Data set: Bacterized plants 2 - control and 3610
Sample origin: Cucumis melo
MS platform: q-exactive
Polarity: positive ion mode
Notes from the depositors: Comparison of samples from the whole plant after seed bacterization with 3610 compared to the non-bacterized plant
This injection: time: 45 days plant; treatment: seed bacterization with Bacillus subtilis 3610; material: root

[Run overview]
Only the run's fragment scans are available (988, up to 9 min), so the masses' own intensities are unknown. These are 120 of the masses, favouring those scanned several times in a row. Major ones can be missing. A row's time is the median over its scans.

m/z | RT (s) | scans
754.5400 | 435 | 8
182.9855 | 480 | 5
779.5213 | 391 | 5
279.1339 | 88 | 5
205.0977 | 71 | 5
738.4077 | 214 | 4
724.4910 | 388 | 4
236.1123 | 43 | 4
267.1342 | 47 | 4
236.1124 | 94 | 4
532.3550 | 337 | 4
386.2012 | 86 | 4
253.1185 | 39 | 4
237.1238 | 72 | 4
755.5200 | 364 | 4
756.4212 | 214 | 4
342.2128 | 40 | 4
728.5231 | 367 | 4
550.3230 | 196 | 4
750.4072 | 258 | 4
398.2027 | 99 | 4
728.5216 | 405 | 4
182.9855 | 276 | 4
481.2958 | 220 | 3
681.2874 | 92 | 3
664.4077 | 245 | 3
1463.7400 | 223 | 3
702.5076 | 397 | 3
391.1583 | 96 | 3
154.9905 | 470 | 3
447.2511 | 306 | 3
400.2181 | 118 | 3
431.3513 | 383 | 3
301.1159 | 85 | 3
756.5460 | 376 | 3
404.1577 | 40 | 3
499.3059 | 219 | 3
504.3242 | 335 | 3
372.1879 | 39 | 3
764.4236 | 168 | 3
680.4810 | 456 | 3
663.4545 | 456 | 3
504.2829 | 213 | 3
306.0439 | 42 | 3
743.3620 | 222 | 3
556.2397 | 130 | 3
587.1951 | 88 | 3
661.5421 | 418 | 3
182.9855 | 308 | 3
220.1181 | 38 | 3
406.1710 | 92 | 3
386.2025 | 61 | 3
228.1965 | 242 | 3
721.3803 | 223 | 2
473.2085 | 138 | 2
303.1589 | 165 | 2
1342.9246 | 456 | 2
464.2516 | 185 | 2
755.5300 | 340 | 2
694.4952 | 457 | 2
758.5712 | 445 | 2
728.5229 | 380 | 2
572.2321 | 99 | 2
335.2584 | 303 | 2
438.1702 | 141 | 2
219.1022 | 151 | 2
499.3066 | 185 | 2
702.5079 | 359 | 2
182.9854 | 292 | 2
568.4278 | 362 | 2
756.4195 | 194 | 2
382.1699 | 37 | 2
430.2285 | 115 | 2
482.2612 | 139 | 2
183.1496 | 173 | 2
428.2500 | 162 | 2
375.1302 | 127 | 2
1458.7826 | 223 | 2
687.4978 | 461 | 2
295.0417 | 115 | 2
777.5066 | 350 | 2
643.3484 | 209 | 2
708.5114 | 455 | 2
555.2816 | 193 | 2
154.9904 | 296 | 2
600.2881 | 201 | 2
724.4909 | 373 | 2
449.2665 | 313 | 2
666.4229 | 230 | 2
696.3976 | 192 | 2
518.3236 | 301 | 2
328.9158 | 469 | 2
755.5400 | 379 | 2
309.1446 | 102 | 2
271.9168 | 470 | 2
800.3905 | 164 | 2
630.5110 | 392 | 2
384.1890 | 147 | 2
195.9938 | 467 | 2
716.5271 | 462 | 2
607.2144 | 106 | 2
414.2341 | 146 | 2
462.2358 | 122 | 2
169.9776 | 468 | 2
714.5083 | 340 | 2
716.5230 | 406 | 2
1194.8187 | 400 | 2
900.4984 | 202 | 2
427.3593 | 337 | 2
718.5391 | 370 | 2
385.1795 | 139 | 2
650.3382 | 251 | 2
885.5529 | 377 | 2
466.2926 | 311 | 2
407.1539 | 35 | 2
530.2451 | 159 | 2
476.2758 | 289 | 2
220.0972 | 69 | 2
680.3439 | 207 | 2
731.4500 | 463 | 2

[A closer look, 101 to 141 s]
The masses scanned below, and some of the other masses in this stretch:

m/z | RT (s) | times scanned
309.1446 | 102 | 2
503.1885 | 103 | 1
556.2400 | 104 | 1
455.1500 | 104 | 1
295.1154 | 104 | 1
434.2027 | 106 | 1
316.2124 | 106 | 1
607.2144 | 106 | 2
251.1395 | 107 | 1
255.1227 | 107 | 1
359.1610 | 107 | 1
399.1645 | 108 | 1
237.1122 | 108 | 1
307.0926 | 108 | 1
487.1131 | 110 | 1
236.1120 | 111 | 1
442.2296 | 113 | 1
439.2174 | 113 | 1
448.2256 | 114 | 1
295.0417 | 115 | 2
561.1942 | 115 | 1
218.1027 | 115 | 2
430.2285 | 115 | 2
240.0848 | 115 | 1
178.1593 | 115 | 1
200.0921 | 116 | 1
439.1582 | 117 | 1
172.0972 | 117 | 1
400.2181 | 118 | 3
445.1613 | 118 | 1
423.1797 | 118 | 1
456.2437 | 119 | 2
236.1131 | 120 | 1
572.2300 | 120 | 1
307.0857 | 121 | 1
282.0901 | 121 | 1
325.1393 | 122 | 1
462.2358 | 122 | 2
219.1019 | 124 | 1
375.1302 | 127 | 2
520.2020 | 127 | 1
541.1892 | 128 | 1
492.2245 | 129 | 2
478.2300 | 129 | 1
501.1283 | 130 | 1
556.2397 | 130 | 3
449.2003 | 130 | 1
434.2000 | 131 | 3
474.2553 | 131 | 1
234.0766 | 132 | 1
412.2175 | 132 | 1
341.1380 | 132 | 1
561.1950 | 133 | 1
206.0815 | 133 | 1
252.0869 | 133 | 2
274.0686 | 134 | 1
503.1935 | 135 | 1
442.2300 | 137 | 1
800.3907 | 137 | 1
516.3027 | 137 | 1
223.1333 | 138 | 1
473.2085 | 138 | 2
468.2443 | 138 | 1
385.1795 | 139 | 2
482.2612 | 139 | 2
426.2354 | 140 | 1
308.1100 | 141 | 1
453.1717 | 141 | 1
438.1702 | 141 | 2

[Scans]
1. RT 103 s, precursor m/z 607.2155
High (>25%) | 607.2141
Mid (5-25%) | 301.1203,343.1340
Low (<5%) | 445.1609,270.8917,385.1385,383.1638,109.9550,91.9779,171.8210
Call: Ion formula probably C31H36NaO11+. Confidence 0.65.
Fragment ions: m/z 607.2141 C31H36NaO11+ (precursor); m/z 445.1609 C25H26NaO6+; m/z 343.1340 C23H19O3+; m/z 301.1203 C19H18NaO2+

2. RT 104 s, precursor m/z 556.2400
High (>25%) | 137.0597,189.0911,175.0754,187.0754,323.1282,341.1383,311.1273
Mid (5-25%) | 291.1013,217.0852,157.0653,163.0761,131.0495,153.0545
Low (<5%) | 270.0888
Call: C26H34O12, [M+NH4]+, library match (level 2). SMILES COc1cc(C(O)C2COC(c3ccc(OC4OC(CO)C(O)C(O)C4O)c(OC)c3)C2CO)ccc1O Isomers are not excluded. Compound class: Lignans, neolignans and related compounds / Lignan glycosides.
Fragment ions: m/z 291.1013 C19H15O3+; m/z 217.0852 C13H13O3+; m/z 189.0911 C12H13O2+; m/z 187.0754 C12H11O2+; m/z 175.0754 C11H11O2+; m/z 163.0761 C10H11O2+; m/z 157.0653 C11H9O+; m/z 153.0545 C8H9O3+; m/z 137.0597 C8H9O2+

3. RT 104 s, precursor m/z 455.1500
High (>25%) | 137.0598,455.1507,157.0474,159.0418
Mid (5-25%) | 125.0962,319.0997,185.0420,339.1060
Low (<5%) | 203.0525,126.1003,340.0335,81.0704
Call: C19H28NaO11+; most likely C19H28O11 as [M+Na]+. No structure assigned. Confidence 0.99.
Fragment ions: m/z 455.1507 C19H28NaO11+ (precursor); m/z 339.1060 C14H20NaO8+; m/z 319.0997 C11H20NaO9+; m/z 185.0420 C6H10NaO5+; m/z 159.0418 C8H8NaO2+; m/z 157.0474 C5H10NaO4+; m/z 137.0598 C8H9O2+; m/z 125.0962 C8H13O+

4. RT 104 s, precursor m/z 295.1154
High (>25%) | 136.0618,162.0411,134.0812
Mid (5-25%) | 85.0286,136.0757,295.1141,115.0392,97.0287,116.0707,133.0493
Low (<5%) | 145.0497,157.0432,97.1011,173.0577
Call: C11H15N6O4+; most likely C11H14N6O4 as [M+H]+. No structure assigned. Confidence 0.95.
Structure candidates for C11H14N6O4 [M+H]+, most likely first: COC(=O)C(NC(=O)Nc1ncnc2nc[nH]c12)C(C)O (in silico) (0.21); not listed (0.79)
Fragment ions: m/z 295.1141 C11H15N6O4+ (precursor); m/z 162.0411 C6H4N5O+; m/z 145.0497 C6H9O4+; m/z 136.0757 C8H10NO+; m/z 136.0618 C5H6N5+; m/z 134.0812 C5H12NO3+; m/z 133.0493 C5H9O4+; m/z 116.0707 C5H10NO2+; m/z 115.0392 C5H7O3+; m/z 97.0287 C5H5O2+; m/z 85.0286 C4H5O2+

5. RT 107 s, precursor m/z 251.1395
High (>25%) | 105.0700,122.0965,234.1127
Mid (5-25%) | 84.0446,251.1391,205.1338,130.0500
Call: C13H19N2O3+; most likely C13H18N2O3 as [M+H]+. No structure assigned. Confidence 0.99. Likely class: Carboxylic acids and derivatives.
Structure candidates for C13H18N2O3 [M+H]+, most likely first: 2-amino-5-oxo-5-(2-phenylethylamino)pentanoic acid, NC(CCC(=O)NCCc1ccccc1)C(=O)O (in silico) (0.23); not listed (0.77)
Fragment ions: m/z 251.1391 C13H19N2O3+ (precursor); m/z 234.1127 C13H16NO3+ (NH3 lost); m/z 205.1338 C12H17N2O+ (CH2O2 lost); m/z 130.0500 C5H8NO3+; m/z 122.0965 C8H12N+; m/z 105.0700 C8H9+; m/z 84.0446 C4H6NO+

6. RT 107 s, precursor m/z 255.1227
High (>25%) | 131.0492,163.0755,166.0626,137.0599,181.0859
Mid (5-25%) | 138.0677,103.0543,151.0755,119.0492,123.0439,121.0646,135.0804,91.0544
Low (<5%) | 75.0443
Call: Ion formula C13H19O5+; adduct and structure open. Confidence 0.98.
Fragment ions: m/z 181.0859 C10H13O3+ (C3H6O2 lost); m/z 166.0626 C9H10O3+•; m/z 163.0755 C10H11O2+ (C3H8O3 lost); m/z 151.0755 C9H11O2+; m/z 138.0677 C8H10O2+•; m/z 137.0599 C8H9O2+; m/z 135.0804 C9H11O+; m/z 131.0492 C9H7O+; m/z 123.0439 C7H7O2+; m/z 121.0646 C8H9O+; m/z 119.0492 C8H7O+; m/z 103.0543 C8H7+; m/z 91.0544 C7H7+; m/z 75.0443 C3H7O2+

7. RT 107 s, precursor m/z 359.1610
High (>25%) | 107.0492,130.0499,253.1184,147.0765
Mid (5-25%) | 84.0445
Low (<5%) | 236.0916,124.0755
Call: C19H23N2O5+; most likely C19H22N2O5 as [M+H]+. No structure assigned. Confidence 0.76. Likely class: Carboxylic acids and derivatives.
Fragment ions: m/z 253.1184 C12H17N2O4+; m/z 147.0765 C5H11N2O3+; m/z 130.0499 C5H8NO3+; m/z 107.0492 C7H7O+; m/z 84.0445 C4H6NO+

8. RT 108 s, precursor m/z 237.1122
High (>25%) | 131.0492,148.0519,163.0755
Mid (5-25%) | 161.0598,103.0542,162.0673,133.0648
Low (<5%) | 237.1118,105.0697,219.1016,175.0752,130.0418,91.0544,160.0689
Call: Ion formula C13H17O4+; adduct and structure open. Confidence 1.00.
Fragment ions: m/z 237.1118 C13H17O4+ (precursor); m/z 163.0755 C10H11O2+ (C3H6O2 lost); m/z 161.0598 C10H9O2+ (C3H8O2 lost); m/z 148.0519 C9H8O2+•; m/z 133.0648 C9H9O+; m/z 131.0492 C9H7O+; m/z 105.0697 C8H9+; m/z 103.0542 C8H7+

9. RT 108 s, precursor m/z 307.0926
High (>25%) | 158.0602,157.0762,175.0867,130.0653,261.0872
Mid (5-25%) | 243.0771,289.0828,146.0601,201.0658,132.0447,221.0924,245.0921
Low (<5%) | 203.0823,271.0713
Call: C14H15N2O6+; most likely C14H14N2O6 as [M+H]+. No structure assigned. Confidence 0.98.
Fragment ions: m/z 289.0828 C14H13N2O5+ (H2O lost); m/z 261.0872 C13H13N2O4+ (CH2O2 lost); m/z 245.0921 C13H13N2O3+ (CH2O3 lost); m/z 243.0771 C13H11N2O3+ (CH2O2 + H2O lost); m/z 221.0924 C11H13N2O3+ (C3H2O3 lost); m/z 203.0823 C11H11N2O2+; m/z 201.0658 C11H9N2O2+; m/z 175.0867 C10H11N2O+; m/z 158.0602 C10H8NO+; m/z 157.0762 C10H9N2+; m/z 146.0601 C9H8NO+; m/z 132.0447 C8H6NO+; m/z 130.0653 C9H8N+

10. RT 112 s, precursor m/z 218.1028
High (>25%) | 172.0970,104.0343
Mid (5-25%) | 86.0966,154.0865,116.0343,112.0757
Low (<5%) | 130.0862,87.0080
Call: C9H16NO5+; most likely C9H15NO5 as [M+H]+. No structure assigned. Confidence 0.98. Likely class: Carboxylic acids and derivatives.
Structure candidates for C9H15NO5 [M+H]+, most likely first: 2-[(2-carboxyacetyl)amino]-3-methylpentanoic acid, CCC(C)C(NC(=O)CC(=O)O)C(=O)O (in silico) (0.12); 2-[(2-carboxyacetyl)amino]-4-methylpentanoic acid, CC(C)CC(NC(=O)CC(=O)O)C(=O)O (in silico) (0.03); not listed (0.85)
Fragment ions: m/z 172.0970 C8H14NO3+ (CH2O2 lost); m/z 154.0865 C8H12NO2+ (CH2O2 + H2O lost); m/z 116.0343 C4H6NO3+; m/z 112.0757 C6H10NO+; m/z 104.0343 C3H6NO3+; m/z 86.0966 C5H12N+

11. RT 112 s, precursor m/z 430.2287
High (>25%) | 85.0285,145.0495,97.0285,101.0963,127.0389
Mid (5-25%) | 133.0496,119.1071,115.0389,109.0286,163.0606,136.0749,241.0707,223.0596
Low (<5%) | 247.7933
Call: C17H36NO11+; most likely C17H32O11 as [M+NH4]+. No structure assigned. Confidence 0.96. Likely class: Fatty Acyls.
Fragment ions: m/z 223.0596 C11H11O5+; m/z 163.0606 C6H11O5+; m/z 145.0495 C6H9O4+; m/z 133.0496 C5H9O4+; m/z 127.0389 C6H7O3+; m/z 119.1071 C6H15O2+; m/z 115.0389 C5H7O3+; m/z 109.0286 C6H5O2+; m/z 101.0963 C6H13O+; m/z 97.0285 C5H5O2+; m/z 85.0285 C4H5O2+

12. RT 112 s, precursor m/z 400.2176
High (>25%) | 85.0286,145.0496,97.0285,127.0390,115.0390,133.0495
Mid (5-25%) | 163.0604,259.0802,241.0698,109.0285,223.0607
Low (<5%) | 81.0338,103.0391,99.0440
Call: C16H34NO10+; most likely C16H30O10 as [M+NH4]+. No structure assigned. Confidence 1.00. Likely class: Fatty Acyls.
Structure candidates for C16H30O10 [M+NH4]+, most likely first: CC(C)CCOC1OC(COC2OCC(O)C(O)C2O)C(O)C(O)C1O (0.13); CCCCCOC1OC(COC2OCC(O)C(O)C2O)C(O)C(O)C1O (in silico) (0.07); not listed (0.80)
Fragment ions: m/z 163.0604 C6H11O5+; m/z 145.0496 C6H9O4+; m/z 133.0495 C5H9O4+; m/z 127.0390 C6H7O3+; m/z 115.0390 C5H7O3+; m/z 109.0285 C6H5O2+; m/z 103.0391 C4H7O3+; m/z 99.0440 C5H7O2+; m/z 97.0285 C5H5O2+; m/z 85.0286 C4H5O2+; m/z 81.0338 C5H5O+

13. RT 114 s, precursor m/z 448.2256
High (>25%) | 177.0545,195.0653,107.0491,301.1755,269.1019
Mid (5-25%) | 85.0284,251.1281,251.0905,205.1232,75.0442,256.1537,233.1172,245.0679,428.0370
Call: Small ions: 107.0491 C7H7O+, 85.0284 C4H5O2+, 75.0442 C3H7O2+. Formula: undetermined. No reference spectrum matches.

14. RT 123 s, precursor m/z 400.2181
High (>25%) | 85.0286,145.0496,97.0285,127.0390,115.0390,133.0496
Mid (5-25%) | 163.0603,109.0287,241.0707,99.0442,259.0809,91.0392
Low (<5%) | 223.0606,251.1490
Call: C16H34NO10+; most likely C16H30O10 as [M+NH4]+. No structure assigned. Confidence 0.97. Likely class: Fatty Acyls.
Structure candidates for C16H30O10 [M+NH4]+, most likely first: CC(C)CCOC1OC(COC2OCC(O)C(O)C2O)C(O)C(O)C1O (0.10); CCCCCOC1OC(COC2OCC(O)C(O)C2O)C(O)C(O)C1O (in silico) (0.08); not listed (0.82)
Fragment ions: m/z 251.1490 C11H23O6+; m/z 163.0603 C6H11O5+; m/z 145.0496 C6H9O4+; m/z 133.0496 C5H9O4+; m/z 127.0390 C6H7O3+; m/z 115.0390 C5H7O3+; m/z 109.0287 C6H5O2+; m/z 99.0442 C5H7O2+; m/z 97.0285 C5H5O2+; m/z 91.0392 C3H7O3+; m/z 85.0286 C4H5O2+

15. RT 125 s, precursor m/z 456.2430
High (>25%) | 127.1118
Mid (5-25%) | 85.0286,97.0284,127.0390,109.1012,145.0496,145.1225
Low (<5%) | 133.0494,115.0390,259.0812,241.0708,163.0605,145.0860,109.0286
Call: C19H38NO11+; most likely C19H34O11 as [M+NH4]+. No structure assigned. Confidence 0.93. Likely class: Fatty Acyls.
Fragment ions: m/z 145.1225 C8H17O2+; m/z 145.0496 C6H9O4+; m/z 133.0494 C5H9O4+; m/z 127.1118 C8H15O+; m/z 127.0390 C6H7O3+; m/z 109.1012 C8H13+; m/z 97.0284 C5H5O2+; m/z 85.0286 C4H5O2+

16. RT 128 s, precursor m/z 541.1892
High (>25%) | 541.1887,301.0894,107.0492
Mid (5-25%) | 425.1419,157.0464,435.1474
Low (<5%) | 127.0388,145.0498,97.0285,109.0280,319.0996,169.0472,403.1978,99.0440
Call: C23H34NaO13+; most likely C23H34O13 as [M+Na]+. No structure assigned. Confidence 0.99.
Fragment ions: m/z 541.1887 C23H34NaO13+ (precursor); m/z 435.1474 C16H28NaO12+; m/z 425.1419 C18H26NaO10+; m/z 301.0894 C11H18NaO8+; m/z 157.0464 C5H10NaO4+; m/z 145.0498 C6H9O4+; m/z 127.0388 C6H7O3+; m/z 107.0492 C7H7O+; m/z 97.0285 C5H5O2+

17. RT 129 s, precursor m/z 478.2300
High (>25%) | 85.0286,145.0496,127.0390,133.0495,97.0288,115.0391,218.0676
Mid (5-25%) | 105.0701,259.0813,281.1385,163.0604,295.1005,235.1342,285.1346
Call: C21H36NO11+; most likely C21H32O11 as [M+NH4]+. No structure assigned. Confidence 0.95.
Fragment ions: m/z 285.1346 C14H21O6+; m/z 281.1385 C15H21O5+; m/z 259.0813 C11H15O7+; m/z 163.0604 C6H11O5+; m/z 145.0496 C6H9O4+; m/z 133.0495 C5H9O4+; m/z 127.0390 C6H7O3+; m/z 115.0391 C5H7O3+; m/z 105.0701 C8H9+; m/z 97.0288 C5H5O2+; m/z 85.0286 C4H5O2+

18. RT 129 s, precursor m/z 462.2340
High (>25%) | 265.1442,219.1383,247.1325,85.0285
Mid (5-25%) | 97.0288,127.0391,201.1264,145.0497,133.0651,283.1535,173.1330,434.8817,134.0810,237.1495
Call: C21H36NO10+; most likely C21H32O10 as [M+NH4]+. No structure assigned. Confidence 0.97.
Fragment ions: m/z 283.1535 C15H23O5+; m/z 265.1442 C15H21O4+; m/z 247.1325 C15H19O3+; m/z 237.1495 C14H21O3+; m/z 219.1383 C14H19O2+; m/z 173.1330 C13H17+; m/z 145.0497 C6H9O4+; m/z 133.0651 C9H9O+; m/z 127.0391 C6H7O3+; m/z 97.0288 C5H5O2+; m/z 85.0285 C4H5O2+

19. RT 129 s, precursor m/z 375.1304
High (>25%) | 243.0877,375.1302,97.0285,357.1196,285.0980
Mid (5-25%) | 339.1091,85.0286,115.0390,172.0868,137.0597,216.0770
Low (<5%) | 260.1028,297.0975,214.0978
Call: C17H19N4O6+; most likely C17H18N4O6 as [M+H]+. No structure assigned. Confidence 0.99. Likely class: Pteridines and derivatives.
Fragment ions: m/z 375.1302 C17H19N4O6+ (precursor); m/z 357.1196 C17H17N4O5+ (H2O lost); m/z 339.1091 C17H15N4O4+ (2 H2O lost); m/z 285.0980 C14H13N4O3+ (C3H6O3 lost); m/z 260.1028 C13H14N3O3+; m/z 243.0877 C12H11N4O2+; m/z 216.0770 C11H10N3O2+; m/z 172.0868 C10H10N3+; m/z 137.0597 C8H9O2+; m/z 115.0390 C5H7O3+; m/z 97.0285 C5H5O2+; m/z 85.0286 C4H5O2+

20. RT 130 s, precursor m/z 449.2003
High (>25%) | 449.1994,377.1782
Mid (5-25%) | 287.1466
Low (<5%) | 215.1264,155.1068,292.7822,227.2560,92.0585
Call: Ion formula probably C18H34NaO11+. Confidence 0.77.
Structure candidates for C18H34O11 [M+Na]+, most likely first: O=C(O)CCOCCOCCOCCOCCOCCOCCOCCC(=O)O (0.13); not listed (0.87)
Fragment ions: m/z 449.1994 C18H34NaO11+ (precursor); m/z 377.1782 C15H30NaO9+ (C3H4O2 lost); m/z 287.1466 C12H24NaO6+; m/z 215.1264 C9H20NaO4+

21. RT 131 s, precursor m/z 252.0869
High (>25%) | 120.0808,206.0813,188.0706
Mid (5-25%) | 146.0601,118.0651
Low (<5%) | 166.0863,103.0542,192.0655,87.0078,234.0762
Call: [M+H]+ of C12H13NO5, probably n-carboxyacetyl-d-phenylalanine, O=C(O)CC(=O)NC(Cc1ccccc1)C(=O)O. Confidence 0.75. Likely class: Carboxylic acids and derivatives.
Structure candidates for C12H13NO5 [M+H]+, most likely first: n-carboxyacetyl-d-phenylalanine, O=C(O)CC(=O)NC(Cc1ccccc1)C(=O)O (0.75); not listed (0.25)
Fragment ions: m/z 206.0813 C11H12NO3+ (CH2O2 lost); m/z 188.0706 C11H10NO2+ (CH2O2 + H2O lost); m/z 146.0601 C9H8NO+; m/z 120.0808 C8H10N+ phenylalanine immonium; m/z 118.0651 C8H8N+

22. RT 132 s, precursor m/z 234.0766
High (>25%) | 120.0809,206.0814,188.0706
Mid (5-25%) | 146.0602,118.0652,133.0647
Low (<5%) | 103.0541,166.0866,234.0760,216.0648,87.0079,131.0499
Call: Appears at about the same time as scan 21, and together they fit one molecule, C12H13NO5, as [M+H]+ there and [M+H-H2O]+ here. Tentatively n-carboxyacetyl-d-phenylalanine, O=C(O)CC(=O)NC(Cc1ccccc1)C(=O)O (C12H13NO5, [M+H-H2O]+). Confidence 0.53. Likely class: Carboxylic acids and derivatives.
Structure candidates for C12H13NO5 [M+H-H2O]+, most likely first: n-carboxyacetyl-d-phenylalanine, O=C(O)CC(=O)NC(Cc1ccccc1)C(=O)O (0.53); not listed (0.47)
Fragment ions: m/z 234.0760 C12H12NO4+ (precursor); m/z 206.0814 C11H12NO3+ (CO lost); m/z 188.0706 C11H10NO2+ (CH2O2 lost); m/z 146.0602 C9H8NO+ (C3H4O3 lost); m/z 133.0647 C9H9O+; m/z 120.0809 C8H10N+; m/z 118.0652 C8H8N+

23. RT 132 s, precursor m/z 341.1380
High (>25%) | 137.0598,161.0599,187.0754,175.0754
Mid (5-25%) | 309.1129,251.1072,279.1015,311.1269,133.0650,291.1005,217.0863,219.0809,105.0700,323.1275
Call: Ion formula C20H21O5+; adduct and structure open. Confidence 1.00.
Fragment ions: m/z 323.1275 C20H19O4+ (H2O lost); m/z 311.1269 C19H19O4+ (CH2O lost); m/z 309.1129 C19H17O4+ (CH4O lost); m/z 279.1015 C18H15O3+ (C2H6O2 lost); m/z 251.1072 C17H15O2+ (C3H6O3 lost); m/z 219.0809 C16H11O+; m/z 217.0863 C13H13O3+; m/z 187.0754 C12H11O2+; m/z 175.0754 C11H11O2+; m/z 161.0599 C10H9O2+; m/z 137.0598 C8H9O2+; m/z 133.0650 C9H9O+; m/z 105.0700 C8H9+

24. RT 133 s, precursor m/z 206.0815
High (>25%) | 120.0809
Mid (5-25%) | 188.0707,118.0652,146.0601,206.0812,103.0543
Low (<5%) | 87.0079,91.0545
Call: Ion formula C11H12NO3+; adduct and structure open. Possibly formed in the source. Confidence 1.00.
Fragment ions: m/z 206.0812 C11H12NO3+ (precursor); m/z 188.0707 C11H10NO2+ (H2O lost); m/z 146.0601 C9H8NO+ (C2H4O2 lost); m/z 120.0809 C8H10N+ (C3H2O3 lost); m/z 118.0652 C8H8N+ (C3H4O3 lost); m/z 103.0543 C8H7+

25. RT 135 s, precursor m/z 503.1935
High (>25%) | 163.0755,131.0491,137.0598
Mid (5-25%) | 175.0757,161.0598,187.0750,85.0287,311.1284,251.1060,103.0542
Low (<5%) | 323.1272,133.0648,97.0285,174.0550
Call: Ion formula C26H31O10+; adduct and structure open. Confidence 0.99.
Fragment ions: m/z 323.1272 C20H19O4+; m/z 311.1284 C19H19O4+; m/z 251.1060 C17H15O2+; m/z 187.0750 C12H11O2+; m/z 175.0757 C11H11O2+; m/z 163.0755 C10H11O2+; m/z 161.0598 C10H9O2+; m/z 137.0598 C8H9O2+; m/z 133.0648 C9H9O+; m/z 131.0491 C9H7O+; m/z 103.0542 C8H7+; m/z 97.0285 C5H5O2+; m/z 85.0287 C4H5O2+

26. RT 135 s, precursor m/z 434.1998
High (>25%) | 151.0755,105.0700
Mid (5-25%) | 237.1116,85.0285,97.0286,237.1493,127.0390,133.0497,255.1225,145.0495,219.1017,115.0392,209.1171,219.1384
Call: Ion formula C17H33NNaO10+; adduct and structure open. This ion alone may not settle the call. Confidence 0.94.
Fragment ions: m/z 237.1493 C14H21O3+; m/z 237.1116 C13H17O4+; m/z 219.1384 C14H19O2+; m/z 219.1017 C13H15O3+; m/z 209.1171 C12H17O3+; m/z 151.0755 C9H11O2+; m/z 145.0495 C6H9O4+; m/z 133.0497 C5H9O4+; m/z 127.0390 C6H7O3+; m/z 115.0392 C5H7O3+; m/z 105.0700 C8H9+; m/z 97.0286 C5H5O2+; m/z 85.0285 C4H5O2+

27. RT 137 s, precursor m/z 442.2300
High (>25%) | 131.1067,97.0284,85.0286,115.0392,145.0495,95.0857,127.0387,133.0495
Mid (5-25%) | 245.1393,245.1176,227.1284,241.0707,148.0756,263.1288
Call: C18H36NO11+; most likely C18H32O11 as [M+NH4]+. No structure assigned. Confidence 0.99. Likely class: Fatty Acyls.
Fragment ions: m/z 263.1288 C15H19O4+; m/z 245.1393 C12H21O5+; m/z 241.0707 C11H13O6+; m/z 227.1284 C12H19O4+; m/z 145.0495 C6H9O4+; m/z 133.0495 C5H9O4+; m/z 131.1067 C7H15O2+; m/z 127.0387 C6H7O3+; m/z 115.0392 C5H7O3+; m/z 97.0284 C5H5O2+; m/z 95.0857 C7H11+; m/z 85.0286 C4H5O2+

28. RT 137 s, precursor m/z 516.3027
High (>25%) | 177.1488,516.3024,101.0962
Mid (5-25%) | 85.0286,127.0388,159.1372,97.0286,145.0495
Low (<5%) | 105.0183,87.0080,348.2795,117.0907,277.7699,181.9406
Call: C22H46NO12+; most likely C22H42O12 as [M+NH4]+. No structure assigned. Confidence 0.87.
Fragment ions: m/z 516.3024 C22H46NO12+ (precursor); m/z 177.1488 C9H21O3+; m/z 159.1372 C9H19O2+; m/z 145.0495 C6H9O4+; m/z 127.0388 C6H7O3+; m/z 105.0183 C3H5O4+; m/z 101.0962 C6H13O+; m/z 97.0286 C5H5O2+; m/z 85.0286 C4H5O2+

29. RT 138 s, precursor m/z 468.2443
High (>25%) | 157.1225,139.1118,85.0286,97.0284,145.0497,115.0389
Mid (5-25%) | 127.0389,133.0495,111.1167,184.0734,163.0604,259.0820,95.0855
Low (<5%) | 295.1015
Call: C20H38NO11+; most likely C20H34O11 as [M+NH4]+. No structure assigned. Confidence 0.98.
Fragment ions: m/z 295.1015 C11H19O9+; m/z 163.0604 C6H11O5+; m/z 157.1225 C9H17O2+; m/z 145.0497 C6H9O4+; m/z 139.1118 C9H15O+; m/z 133.0495 C5H9O4+; m/z 127.0389 C6H7O3+; m/z 115.0389 C5H7O3+; m/z 111.1167 C8H15+; m/z 97.0284 C5H5O2+; m/z 95.0855 C7H11+; m/z 85.0286 C4H5O2+

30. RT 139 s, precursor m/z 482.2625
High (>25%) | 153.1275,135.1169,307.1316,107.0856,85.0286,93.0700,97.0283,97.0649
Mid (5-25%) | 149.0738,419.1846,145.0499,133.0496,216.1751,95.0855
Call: C21H40NO11+; most likely C21H36O11 as [M+NH4]+. No structure assigned. Confidence 0.94.
Fragment ions: m/z 216.1751 C15H22N+; m/z 153.1275 C10H17O+; m/z 145.0499 C6H9O4+; m/z 135.1169 C10H15+; m/z 133.0496 C5H9O4+; m/z 107.0856 C8H11+; m/z 97.0649 C6H9O+; m/z 97.0283 C5H5O2+; m/z 95.0855 C7H11+; m/z 93.0700 C7H9+; m/z 85.0286 C4H5O2+

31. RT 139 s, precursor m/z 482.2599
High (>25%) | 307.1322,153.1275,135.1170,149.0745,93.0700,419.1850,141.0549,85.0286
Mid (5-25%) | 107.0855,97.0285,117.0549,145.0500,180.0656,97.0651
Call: C21H40NO11+; most likely C21H36O11 as [M+NH4]+. No structure assigned. Confidence 0.99.
Fragment ions: m/z 180.0656 C9H10NO3+; m/z 153.1275 C10H17O+; m/z 145.0500 C6H9O4+; m/z 141.0549 C7H9O3+; m/z 135.1170 C10H15+; m/z 117.0549 C5H9O3+; m/z 107.0855 C8H11+; m/z 97.0651 C6H9O+; m/z 97.0285 C5H5O2+; m/z 93.0700 C7H9+; m/z 85.0286 C4H5O2+

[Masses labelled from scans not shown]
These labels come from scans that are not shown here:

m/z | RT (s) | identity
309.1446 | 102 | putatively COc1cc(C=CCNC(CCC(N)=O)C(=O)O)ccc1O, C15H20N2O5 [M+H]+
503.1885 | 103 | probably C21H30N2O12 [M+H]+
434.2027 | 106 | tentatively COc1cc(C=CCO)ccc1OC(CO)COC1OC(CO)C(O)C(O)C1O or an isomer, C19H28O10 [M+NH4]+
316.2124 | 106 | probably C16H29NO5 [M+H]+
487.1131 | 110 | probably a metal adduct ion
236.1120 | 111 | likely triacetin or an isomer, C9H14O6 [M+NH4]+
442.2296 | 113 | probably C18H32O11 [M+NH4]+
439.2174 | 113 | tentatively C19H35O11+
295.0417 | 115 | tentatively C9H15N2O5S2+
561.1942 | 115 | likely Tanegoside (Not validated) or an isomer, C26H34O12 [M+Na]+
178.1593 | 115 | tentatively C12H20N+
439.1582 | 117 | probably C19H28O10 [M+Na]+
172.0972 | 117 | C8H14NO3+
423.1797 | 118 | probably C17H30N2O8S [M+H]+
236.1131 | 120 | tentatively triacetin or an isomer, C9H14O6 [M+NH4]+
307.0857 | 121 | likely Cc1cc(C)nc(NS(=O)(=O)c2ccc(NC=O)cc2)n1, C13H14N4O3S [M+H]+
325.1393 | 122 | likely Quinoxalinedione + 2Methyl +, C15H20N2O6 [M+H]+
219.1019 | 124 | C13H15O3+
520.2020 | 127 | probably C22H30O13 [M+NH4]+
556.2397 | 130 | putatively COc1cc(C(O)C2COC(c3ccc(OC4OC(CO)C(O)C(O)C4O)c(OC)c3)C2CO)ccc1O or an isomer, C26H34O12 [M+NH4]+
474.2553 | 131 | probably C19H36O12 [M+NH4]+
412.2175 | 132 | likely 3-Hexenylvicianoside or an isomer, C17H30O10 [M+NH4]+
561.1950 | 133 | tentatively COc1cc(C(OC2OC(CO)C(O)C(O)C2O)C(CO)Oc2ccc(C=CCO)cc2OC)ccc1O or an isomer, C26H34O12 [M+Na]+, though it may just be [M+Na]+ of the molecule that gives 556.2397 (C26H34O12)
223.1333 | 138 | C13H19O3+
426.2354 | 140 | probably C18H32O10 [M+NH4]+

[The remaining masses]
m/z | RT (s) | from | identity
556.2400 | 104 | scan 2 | putatively COc1cc(C(O)C2COC(c3ccc(OC4OC(CO)C(O)C(O)C4O)c(OC)c3)C2CO)ccc1O or an isomer, C26H34O12 [M+NH4]+
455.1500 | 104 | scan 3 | probably C19H28O11 [M+Na]+
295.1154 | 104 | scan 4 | probably C11H14N6O4 [M+H]+
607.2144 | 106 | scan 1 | tentatively C31H36NaO11+
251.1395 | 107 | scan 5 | probably C13H18N2O3 [M+H]+
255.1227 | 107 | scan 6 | C13H19O5+
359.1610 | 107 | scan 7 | probably C19H22N2O5 [M+H]+
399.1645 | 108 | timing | probably [M+H-H2O]+ of the molecule that gives 434.2027 (tentatively COc1cc(C=CCO)ccc1OC(CO)COC1OC(CO)C(O)C(O)C1O or an isomer)
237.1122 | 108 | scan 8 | C13H17O4+
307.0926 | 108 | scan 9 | probably C14H14N2O6 [M+H]+
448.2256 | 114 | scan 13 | unassigned
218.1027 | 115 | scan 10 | probably C9H15NO5 [M+H]+
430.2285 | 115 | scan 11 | probably C17H32O11 [M+NH4]+
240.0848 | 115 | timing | probably [M+Na]+ of the molecule that gives 218.1027 (C9H15NO5)
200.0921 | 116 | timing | probably [M+H-H2O]+ of the molecule that gives 218.1027 (C9H15NO5)
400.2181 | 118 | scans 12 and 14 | probably C16H30O10 [M+NH4]+
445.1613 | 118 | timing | probably [M+Na]+ of the molecule that gives 423.1797 (C17H30N2O8S)
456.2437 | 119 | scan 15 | probably C19H34O11 [M+NH4]+
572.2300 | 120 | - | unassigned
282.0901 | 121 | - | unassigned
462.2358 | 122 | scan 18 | probably C21H32O10 [M+NH4]+
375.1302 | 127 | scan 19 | probably C17H18N4O6 [M+H]+
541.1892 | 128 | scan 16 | probably C23H34O13 [M+Na]+
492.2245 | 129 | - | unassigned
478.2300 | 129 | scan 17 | probably C21H32O11 [M+NH4]+
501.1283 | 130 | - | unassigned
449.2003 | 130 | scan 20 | tentatively C18H34NaO11+
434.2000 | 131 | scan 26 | probably C17H33NNaO10+
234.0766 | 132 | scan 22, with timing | probably [M+H-H2O]+ of the molecule that gives 252.0869 (likely n-carboxyacetyl-d-phenylalanine)
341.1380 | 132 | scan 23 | C20H21O5+
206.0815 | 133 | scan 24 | C11H12NO3+
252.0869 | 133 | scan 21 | likely n-carboxyacetyl-d-phenylalanine, C12H13NO5 [M+H]+
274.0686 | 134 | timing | probably [M+Na]+ of the molecule that gives 252.0869 (likely n-carboxyacetyl-d-phenylalanine)
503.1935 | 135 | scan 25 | C26H31O10+
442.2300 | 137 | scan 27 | probably C18H32O11 [M+NH4]+
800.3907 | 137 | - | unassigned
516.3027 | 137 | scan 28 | probably C22H42O12 [M+NH4]+
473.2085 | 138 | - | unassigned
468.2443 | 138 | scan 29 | probably C20H34O11 [M+NH4]+
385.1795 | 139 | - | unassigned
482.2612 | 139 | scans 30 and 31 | probably C21H36O11 [M+NH4]+
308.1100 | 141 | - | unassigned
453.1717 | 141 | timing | probably [M+2Na-H]+ of the molecule that gives 426.2354 (C18H32O10)
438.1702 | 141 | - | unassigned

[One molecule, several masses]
- At 106 s, 2 masses probably come from one molecule, tentatively COc1cc(C=CCO)ccc1OC(CO)COC1OC(CO)C(O)C(O)C1O or an isomer (C19H28O10): 434.2027 [M+NH4]+ and 399.1645 [M+H-H2O]+.
- At 115 s, 3 masses probably come from one molecule, C9H15NO5: 218.1027 [M+H]+, 240.0848 [M+Na]+ and 200.0921 [M+H-H2O]+.
- At 118 s, 2 masses probably come from one molecule, C17H30N2O8S: 423.1797 [M+H]+ and 445.1613 [M+Na]+.
- At 133 s, 3 masses probably come from one molecule, likely n-carboxyacetyl-d-phenylalanine (C12H13NO5): 252.0869 [M+H]+, 274.0686 [M+Na]+ and 234.0766 [M+H-H2O]+.
- At 140 s, 2 masses probably come from one molecule, C18H32O10: 426.2354 [M+NH4]+ and 453.1717 [M+2Na-H]+.